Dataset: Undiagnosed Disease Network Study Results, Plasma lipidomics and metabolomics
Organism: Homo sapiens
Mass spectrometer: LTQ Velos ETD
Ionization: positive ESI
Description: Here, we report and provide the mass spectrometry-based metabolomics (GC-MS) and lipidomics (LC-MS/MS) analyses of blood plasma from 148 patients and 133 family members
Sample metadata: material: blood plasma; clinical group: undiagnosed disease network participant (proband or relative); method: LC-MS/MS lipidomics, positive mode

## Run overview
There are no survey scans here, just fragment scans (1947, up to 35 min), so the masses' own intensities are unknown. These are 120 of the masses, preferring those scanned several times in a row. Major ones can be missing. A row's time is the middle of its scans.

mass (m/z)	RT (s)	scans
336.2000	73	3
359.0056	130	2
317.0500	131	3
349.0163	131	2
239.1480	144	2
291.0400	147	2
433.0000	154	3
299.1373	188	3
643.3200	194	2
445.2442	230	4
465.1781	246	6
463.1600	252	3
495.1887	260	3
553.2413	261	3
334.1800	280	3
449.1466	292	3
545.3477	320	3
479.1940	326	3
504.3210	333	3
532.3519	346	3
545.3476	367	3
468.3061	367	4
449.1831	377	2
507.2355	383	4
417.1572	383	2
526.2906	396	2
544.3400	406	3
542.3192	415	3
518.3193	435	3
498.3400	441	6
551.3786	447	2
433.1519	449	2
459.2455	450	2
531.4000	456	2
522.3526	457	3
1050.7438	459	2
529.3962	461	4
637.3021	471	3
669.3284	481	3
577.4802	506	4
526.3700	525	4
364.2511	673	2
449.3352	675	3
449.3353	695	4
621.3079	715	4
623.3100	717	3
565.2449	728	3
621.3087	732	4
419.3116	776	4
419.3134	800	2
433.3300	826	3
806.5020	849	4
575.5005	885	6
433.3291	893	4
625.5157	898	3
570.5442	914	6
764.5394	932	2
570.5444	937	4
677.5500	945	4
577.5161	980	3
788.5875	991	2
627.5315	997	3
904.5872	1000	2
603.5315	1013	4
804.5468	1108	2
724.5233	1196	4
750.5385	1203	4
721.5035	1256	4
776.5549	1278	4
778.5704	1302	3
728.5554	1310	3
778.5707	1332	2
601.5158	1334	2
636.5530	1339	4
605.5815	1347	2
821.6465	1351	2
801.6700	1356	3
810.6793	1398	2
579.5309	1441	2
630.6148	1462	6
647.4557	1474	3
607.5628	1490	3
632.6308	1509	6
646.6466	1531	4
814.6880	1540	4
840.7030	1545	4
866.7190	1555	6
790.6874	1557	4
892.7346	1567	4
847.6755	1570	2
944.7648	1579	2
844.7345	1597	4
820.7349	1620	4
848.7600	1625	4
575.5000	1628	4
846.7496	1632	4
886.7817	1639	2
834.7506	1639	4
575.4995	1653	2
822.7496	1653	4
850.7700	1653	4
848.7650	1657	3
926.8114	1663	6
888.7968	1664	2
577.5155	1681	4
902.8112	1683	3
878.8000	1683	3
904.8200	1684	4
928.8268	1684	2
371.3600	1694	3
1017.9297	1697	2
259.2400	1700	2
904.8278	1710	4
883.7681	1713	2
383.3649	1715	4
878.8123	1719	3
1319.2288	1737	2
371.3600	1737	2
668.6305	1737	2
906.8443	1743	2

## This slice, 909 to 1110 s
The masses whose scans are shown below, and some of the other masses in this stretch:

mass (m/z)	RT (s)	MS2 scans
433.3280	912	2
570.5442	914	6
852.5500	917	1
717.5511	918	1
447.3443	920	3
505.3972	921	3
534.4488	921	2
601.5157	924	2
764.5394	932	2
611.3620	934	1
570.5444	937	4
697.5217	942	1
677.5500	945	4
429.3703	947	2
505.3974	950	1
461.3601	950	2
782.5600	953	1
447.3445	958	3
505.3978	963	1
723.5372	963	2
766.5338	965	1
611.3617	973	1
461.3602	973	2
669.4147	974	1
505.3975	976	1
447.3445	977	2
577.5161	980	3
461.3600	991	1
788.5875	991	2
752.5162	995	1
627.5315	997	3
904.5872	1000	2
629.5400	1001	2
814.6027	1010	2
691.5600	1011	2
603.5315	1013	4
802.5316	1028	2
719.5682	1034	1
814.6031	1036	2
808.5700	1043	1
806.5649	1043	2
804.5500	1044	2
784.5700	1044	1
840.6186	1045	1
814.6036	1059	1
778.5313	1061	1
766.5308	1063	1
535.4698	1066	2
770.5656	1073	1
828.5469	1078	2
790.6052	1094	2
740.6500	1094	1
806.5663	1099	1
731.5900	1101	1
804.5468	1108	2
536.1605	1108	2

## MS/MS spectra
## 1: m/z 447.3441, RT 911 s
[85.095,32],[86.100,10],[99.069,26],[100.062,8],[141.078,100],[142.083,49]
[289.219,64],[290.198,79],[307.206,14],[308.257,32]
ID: Ion formula probably C28H47O4+. A better scan would help confirm this. Some main peaks are unassigned, so the spectrum may be mixed.

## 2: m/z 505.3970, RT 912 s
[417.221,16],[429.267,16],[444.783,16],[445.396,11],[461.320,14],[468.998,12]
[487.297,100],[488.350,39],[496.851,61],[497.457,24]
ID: Ion formula probably C30H53N2O4+. A better scan would help confirm this. Some main peaks are unassigned, so the spectrum may be mixed.

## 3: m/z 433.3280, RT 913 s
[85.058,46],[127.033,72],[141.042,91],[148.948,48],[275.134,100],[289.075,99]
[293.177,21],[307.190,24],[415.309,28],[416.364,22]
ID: Ion formula probably C27H45O4+. A better scan would help confirm this. Some main peaks are unassigned, so the spectrum may be mixed.

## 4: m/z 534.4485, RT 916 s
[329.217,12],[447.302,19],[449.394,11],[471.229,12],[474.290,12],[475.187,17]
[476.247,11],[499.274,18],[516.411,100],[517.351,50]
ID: Ion formula probably C33H60NO4+. Some main peaks are unassigned, so the spectrum may be mixed.

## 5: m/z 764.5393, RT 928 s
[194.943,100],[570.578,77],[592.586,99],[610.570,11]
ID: Ion formula probably C40H79NO10P+. A better scan would help confirm this.

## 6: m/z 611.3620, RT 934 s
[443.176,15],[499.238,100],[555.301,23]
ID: Ion formula probably C40H52O3P+. Likely class: Benzene and substituted derivatives.
Structure candidates for C40H51O3P [M+H]+, most likely first: CC(C)(C)c1ccc(OP(Oc2ccc(-c3ccccc3)cc2)Oc2ccc(C(C)(C)C)cc2C(C)(C)C)c(C(C)(C)C)c1 (in silico) 10%; other 90%
Annotated peaks: 443.176: C28H28O3P+; 499.238: C32H36O3P+; 555.301: C36H44O3P+ (loss of C4H8)

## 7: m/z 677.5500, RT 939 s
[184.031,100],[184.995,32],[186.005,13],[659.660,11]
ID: Likely inorganic or metal-containing ion. A better scan would help confirm this.

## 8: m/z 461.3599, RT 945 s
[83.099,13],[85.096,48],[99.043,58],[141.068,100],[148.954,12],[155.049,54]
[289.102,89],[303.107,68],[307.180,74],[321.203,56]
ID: Composition C29H49O4+; not identified further. A better scan would help confirm this. Some main peaks are unassigned, so the spectrum may be mixed.

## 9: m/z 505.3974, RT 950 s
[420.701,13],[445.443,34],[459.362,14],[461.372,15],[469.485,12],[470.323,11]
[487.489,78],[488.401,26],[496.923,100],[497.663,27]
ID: Ion formula probably C30H53N2O4+. A better scan would help confirm this. Some main peaks are unassigned, so the spectrum may be mixed.

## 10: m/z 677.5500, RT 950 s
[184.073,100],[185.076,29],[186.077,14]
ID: Likely inorganic or metal-containing ion. A better scan would help confirm this.

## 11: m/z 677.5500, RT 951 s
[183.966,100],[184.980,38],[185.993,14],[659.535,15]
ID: Likely inorganic or metal-containing ion. A better scan would help confirm this.

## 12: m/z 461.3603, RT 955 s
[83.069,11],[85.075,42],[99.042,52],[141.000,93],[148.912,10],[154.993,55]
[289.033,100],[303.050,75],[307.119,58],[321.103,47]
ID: Ion formula probably C29H49O4+. A better scan would help confirm this. Some main peaks are unassigned, so the spectrum may be mixed.

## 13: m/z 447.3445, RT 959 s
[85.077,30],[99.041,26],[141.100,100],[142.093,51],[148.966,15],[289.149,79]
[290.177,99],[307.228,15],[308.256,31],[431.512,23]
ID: Ion formula probably C28H47O4+. A better scan would help confirm this. Some main peaks are unassigned, so the spectrum may be mixed.

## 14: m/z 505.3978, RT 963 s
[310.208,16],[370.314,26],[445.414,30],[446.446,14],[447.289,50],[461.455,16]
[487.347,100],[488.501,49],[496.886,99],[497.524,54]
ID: Ion formula probably C30H53N2O4+. A better scan would help confirm this. Some main peaks are unassigned, so the spectrum may be mixed.

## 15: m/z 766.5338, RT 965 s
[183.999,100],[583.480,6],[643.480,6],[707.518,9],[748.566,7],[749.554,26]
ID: Ion formula probably C43H77NO8P+.

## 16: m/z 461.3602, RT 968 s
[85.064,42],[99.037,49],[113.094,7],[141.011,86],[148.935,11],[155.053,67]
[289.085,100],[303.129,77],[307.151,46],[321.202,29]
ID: Composition C29H49O4+; not identified further. A better scan would help confirm this. Some main peaks are unassigned, so the spectrum may be mixed.

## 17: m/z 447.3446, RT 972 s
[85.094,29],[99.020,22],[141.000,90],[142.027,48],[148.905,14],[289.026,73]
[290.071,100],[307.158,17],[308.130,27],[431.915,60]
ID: Ion formula probably C28H47O4+. A better scan would help confirm this. Some main peaks are unassigned, so the spectrum may be mixed.

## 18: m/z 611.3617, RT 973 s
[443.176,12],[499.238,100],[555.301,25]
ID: Ion formula probably C40H52O3P+. Likely class: Benzene and substituted derivatives.
Structure candidates for C40H51O3P [M+H]+, most likely first: CC(C)(C)c1ccc(OP(Oc2ccc(-c3ccccc3)cc2)Oc2ccc(C(C)(C)C)cc2C(C)(C)C)c(C(C)(C)C)c1 (in silico) 10%; other 90%
Annotated peaks: 443.176: C28H28O3P+; 499.238: C32H36O3P+; 555.301: C36H44O3P+ (loss of C4H8)

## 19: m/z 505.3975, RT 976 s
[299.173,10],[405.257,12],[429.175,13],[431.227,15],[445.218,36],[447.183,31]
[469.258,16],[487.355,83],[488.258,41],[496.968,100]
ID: Ion formula probably C30H53N2O4+. A better scan would help confirm this. Some main peaks are unassigned, so the spectrum may be mixed.

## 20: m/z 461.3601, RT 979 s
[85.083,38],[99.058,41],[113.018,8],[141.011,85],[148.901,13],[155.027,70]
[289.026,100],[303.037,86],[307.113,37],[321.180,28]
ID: Ion formula probably C29H49O4+. A better scan would help confirm this. Some main peaks are unassigned, so the spectrum may be mixed.

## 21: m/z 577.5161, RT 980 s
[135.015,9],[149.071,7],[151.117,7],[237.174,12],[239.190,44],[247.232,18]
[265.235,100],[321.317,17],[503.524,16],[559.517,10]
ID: Composition C37H69O4+; not identified further. A better scan would help confirm this.

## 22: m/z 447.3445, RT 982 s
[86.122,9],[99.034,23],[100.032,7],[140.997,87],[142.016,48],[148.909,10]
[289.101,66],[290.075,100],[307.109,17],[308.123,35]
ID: Ion formula probably C28H47O4+. A better scan would help confirm this. Some main peaks are unassigned, so the spectrum may be mixed.

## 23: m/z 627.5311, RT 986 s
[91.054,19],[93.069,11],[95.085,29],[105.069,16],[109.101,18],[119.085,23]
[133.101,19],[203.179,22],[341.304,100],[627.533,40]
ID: Ion formula probably C41H71O4+.
Annotated peaks: 91.054: C7H7+; 93.069: C7H9+; 95.085: C7H11+; 105.069: C8H9+; 109.101: C8H13+; 119.085: C9H11+; 133.101: C10H13+; 203.179: C15H23+; 341.304: C21H41O3+; 627.533: precursor

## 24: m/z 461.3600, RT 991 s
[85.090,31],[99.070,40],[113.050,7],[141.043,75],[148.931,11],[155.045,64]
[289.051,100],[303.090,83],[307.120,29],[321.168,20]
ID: Ion formula probably C29H49O4+. A better scan would help confirm this. Some main peaks are unassigned, so the spectrum may be mixed.

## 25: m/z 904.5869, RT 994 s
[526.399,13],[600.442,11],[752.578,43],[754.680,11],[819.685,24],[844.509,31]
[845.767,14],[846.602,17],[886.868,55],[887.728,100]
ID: Ion formula probably C47H87NO13P+.

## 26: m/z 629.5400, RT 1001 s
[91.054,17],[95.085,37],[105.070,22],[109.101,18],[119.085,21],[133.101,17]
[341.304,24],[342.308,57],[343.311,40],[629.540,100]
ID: By mass alone: 133.101 C10H13+, 119.085 C9H11+, 109.101 C8H13+, 105.070 C8H9+, 95.085 C7H11+, 91.054 C7H7+. Possible markers: 91.054 (benzyl or tropylium). No formula scored well. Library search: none.

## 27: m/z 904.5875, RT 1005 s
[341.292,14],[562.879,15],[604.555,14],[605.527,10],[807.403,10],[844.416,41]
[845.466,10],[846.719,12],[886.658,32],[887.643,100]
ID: Ion formula probably C47H87NO13P+. Some main peaks are unassigned, so the spectrum may be mixed.

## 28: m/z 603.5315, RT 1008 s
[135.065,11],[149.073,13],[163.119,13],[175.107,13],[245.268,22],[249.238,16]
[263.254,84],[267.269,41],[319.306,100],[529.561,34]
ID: Composition C39H71O4+; not identified further. A better scan would help confirm this.

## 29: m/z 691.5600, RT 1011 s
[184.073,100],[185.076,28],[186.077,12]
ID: Likely inorganic or metal-containing ion. A better scan would help confirm this.

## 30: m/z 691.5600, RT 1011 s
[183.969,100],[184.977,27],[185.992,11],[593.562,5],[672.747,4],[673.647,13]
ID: Likely inorganic or metal-containing ion. A better scan would help confirm this.

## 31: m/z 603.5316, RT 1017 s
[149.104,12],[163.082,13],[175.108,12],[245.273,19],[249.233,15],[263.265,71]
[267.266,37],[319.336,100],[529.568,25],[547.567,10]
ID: Ion formula probably C39H71O4+.

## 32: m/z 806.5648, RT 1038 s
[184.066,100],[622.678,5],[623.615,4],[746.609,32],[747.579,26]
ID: Ion formula probably C46H81NO8P+. A better scan would help confirm this.

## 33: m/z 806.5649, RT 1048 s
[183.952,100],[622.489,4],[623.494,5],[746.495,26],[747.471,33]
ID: Ion formula probably C46H81NO8P+. A better scan would help confirm this. Some main peaks are unassigned, so the spectrum may be mixed.

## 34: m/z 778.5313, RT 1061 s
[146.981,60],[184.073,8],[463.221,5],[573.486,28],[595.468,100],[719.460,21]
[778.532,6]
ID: Ion formula probably C42H78NNaO8P+.
Annotated peaks: 146.981: C2H5NaO4P+; 463.221: C23H37NaO6P+; 573.486: C37H65O4+; 719.460: C39H69NaO8P+ (loss of C3H9N); 778.532: precursor

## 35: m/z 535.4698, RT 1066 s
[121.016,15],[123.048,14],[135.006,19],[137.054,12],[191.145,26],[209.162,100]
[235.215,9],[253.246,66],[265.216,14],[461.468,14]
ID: Composition C34H63O4+; not identified further. A better scan would help confirm this.

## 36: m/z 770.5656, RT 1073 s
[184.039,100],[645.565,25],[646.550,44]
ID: C43H81NO8P+; most likely C43H80NO8P as [M+H]+. No structure assigned. Likely class: Glycerophospholipids.
Annotated peaks: 184.039: C11H6NO2+; 646.550: C37H77NO5P+

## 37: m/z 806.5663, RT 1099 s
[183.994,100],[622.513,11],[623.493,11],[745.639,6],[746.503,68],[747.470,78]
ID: Ion formula probably C46H81NO8P+. A better scan would help confirm this. Some main peaks are unassigned, so the spectrum may be mixed.

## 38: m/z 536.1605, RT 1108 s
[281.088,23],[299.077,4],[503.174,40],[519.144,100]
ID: Likely siloxane background ion. A better scan would help confirm this.

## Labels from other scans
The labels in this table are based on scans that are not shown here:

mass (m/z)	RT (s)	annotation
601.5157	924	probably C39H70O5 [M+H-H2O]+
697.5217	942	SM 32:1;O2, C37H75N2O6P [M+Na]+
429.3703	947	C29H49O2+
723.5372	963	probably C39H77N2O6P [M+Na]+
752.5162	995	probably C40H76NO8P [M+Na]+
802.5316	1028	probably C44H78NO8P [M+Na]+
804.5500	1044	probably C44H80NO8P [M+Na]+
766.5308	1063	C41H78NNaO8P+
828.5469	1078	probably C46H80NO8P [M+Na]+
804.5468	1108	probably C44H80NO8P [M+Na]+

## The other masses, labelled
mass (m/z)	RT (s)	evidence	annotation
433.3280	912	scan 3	tentatively C27H45O4+ (the spectrum may be mixed)
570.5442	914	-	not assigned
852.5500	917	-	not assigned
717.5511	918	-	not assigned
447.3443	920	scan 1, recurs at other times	tentatively C28H47O4+ (the spectrum may be mixed) (perhaps background, or a peak's tail)
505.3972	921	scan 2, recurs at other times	tentatively C30H53N2O4+ (the spectrum may be mixed) (perhaps background, or a peak's tail)
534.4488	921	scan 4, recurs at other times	tentatively C33H60NO4+ (the spectrum may be mixed) (perhaps background, or a peak's tail)
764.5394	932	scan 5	tentatively C40H79NO10P+
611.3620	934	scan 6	tentatively C40H52O3P+
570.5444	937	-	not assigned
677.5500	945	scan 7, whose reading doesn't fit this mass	not assigned
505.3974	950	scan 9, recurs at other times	tentatively C30H53N2O4+ (the spectrum may be mixed) (perhaps background, or a peak's tail)
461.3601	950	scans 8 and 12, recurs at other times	probably C29H49O4+ (the spectrum may be mixed) (perhaps background, or a peak's tail)
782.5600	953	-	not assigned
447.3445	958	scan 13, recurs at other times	tentatively C28H47O4+ (the spectrum may be mixed) (perhaps background, or a peak's tail)
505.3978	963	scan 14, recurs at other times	tentatively C30H53N2O4+ (the spectrum may be mixed) (perhaps background, or a peak's tail)
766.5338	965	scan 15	tentatively C43H77NO8P+
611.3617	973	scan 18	tentatively C40H52O3P+
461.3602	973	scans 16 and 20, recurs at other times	probably C29H49O4+ (the spectrum may be mixed) (perhaps background, or a peak's tail)
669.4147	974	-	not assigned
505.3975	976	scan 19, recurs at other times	tentatively C30H53N2O4+ (the spectrum may be mixed) (perhaps background, or a peak's tail)
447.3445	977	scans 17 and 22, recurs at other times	tentatively C28H47O4+ (the spectrum may be mixed) (perhaps background, or a peak's tail)
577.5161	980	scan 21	probably C37H69O4+
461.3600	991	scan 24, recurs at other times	tentatively C29H49O4+ (the spectrum may be mixed) (perhaps background, or a peak's tail)
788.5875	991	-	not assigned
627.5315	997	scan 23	tentatively C41H71O4+
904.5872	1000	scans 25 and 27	tentatively C47H87NO13P+
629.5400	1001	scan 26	not assigned
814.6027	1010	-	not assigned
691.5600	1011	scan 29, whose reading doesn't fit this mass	not assigned
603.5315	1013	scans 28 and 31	probably C39H71O4+
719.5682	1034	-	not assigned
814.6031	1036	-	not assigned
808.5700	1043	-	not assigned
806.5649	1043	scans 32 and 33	tentatively C46H81NO8P+
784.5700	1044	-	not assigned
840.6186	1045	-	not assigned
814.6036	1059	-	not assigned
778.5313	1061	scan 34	tentatively C42H78NNaO8P+
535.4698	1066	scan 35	probably C34H63O4+
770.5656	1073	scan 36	probably C43H80NO8P [M+H]+
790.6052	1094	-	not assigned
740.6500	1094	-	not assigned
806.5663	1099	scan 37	tentatively C46H81NO8P+ (the spectrum may be mixed)
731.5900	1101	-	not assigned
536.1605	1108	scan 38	probably a siloxane background ion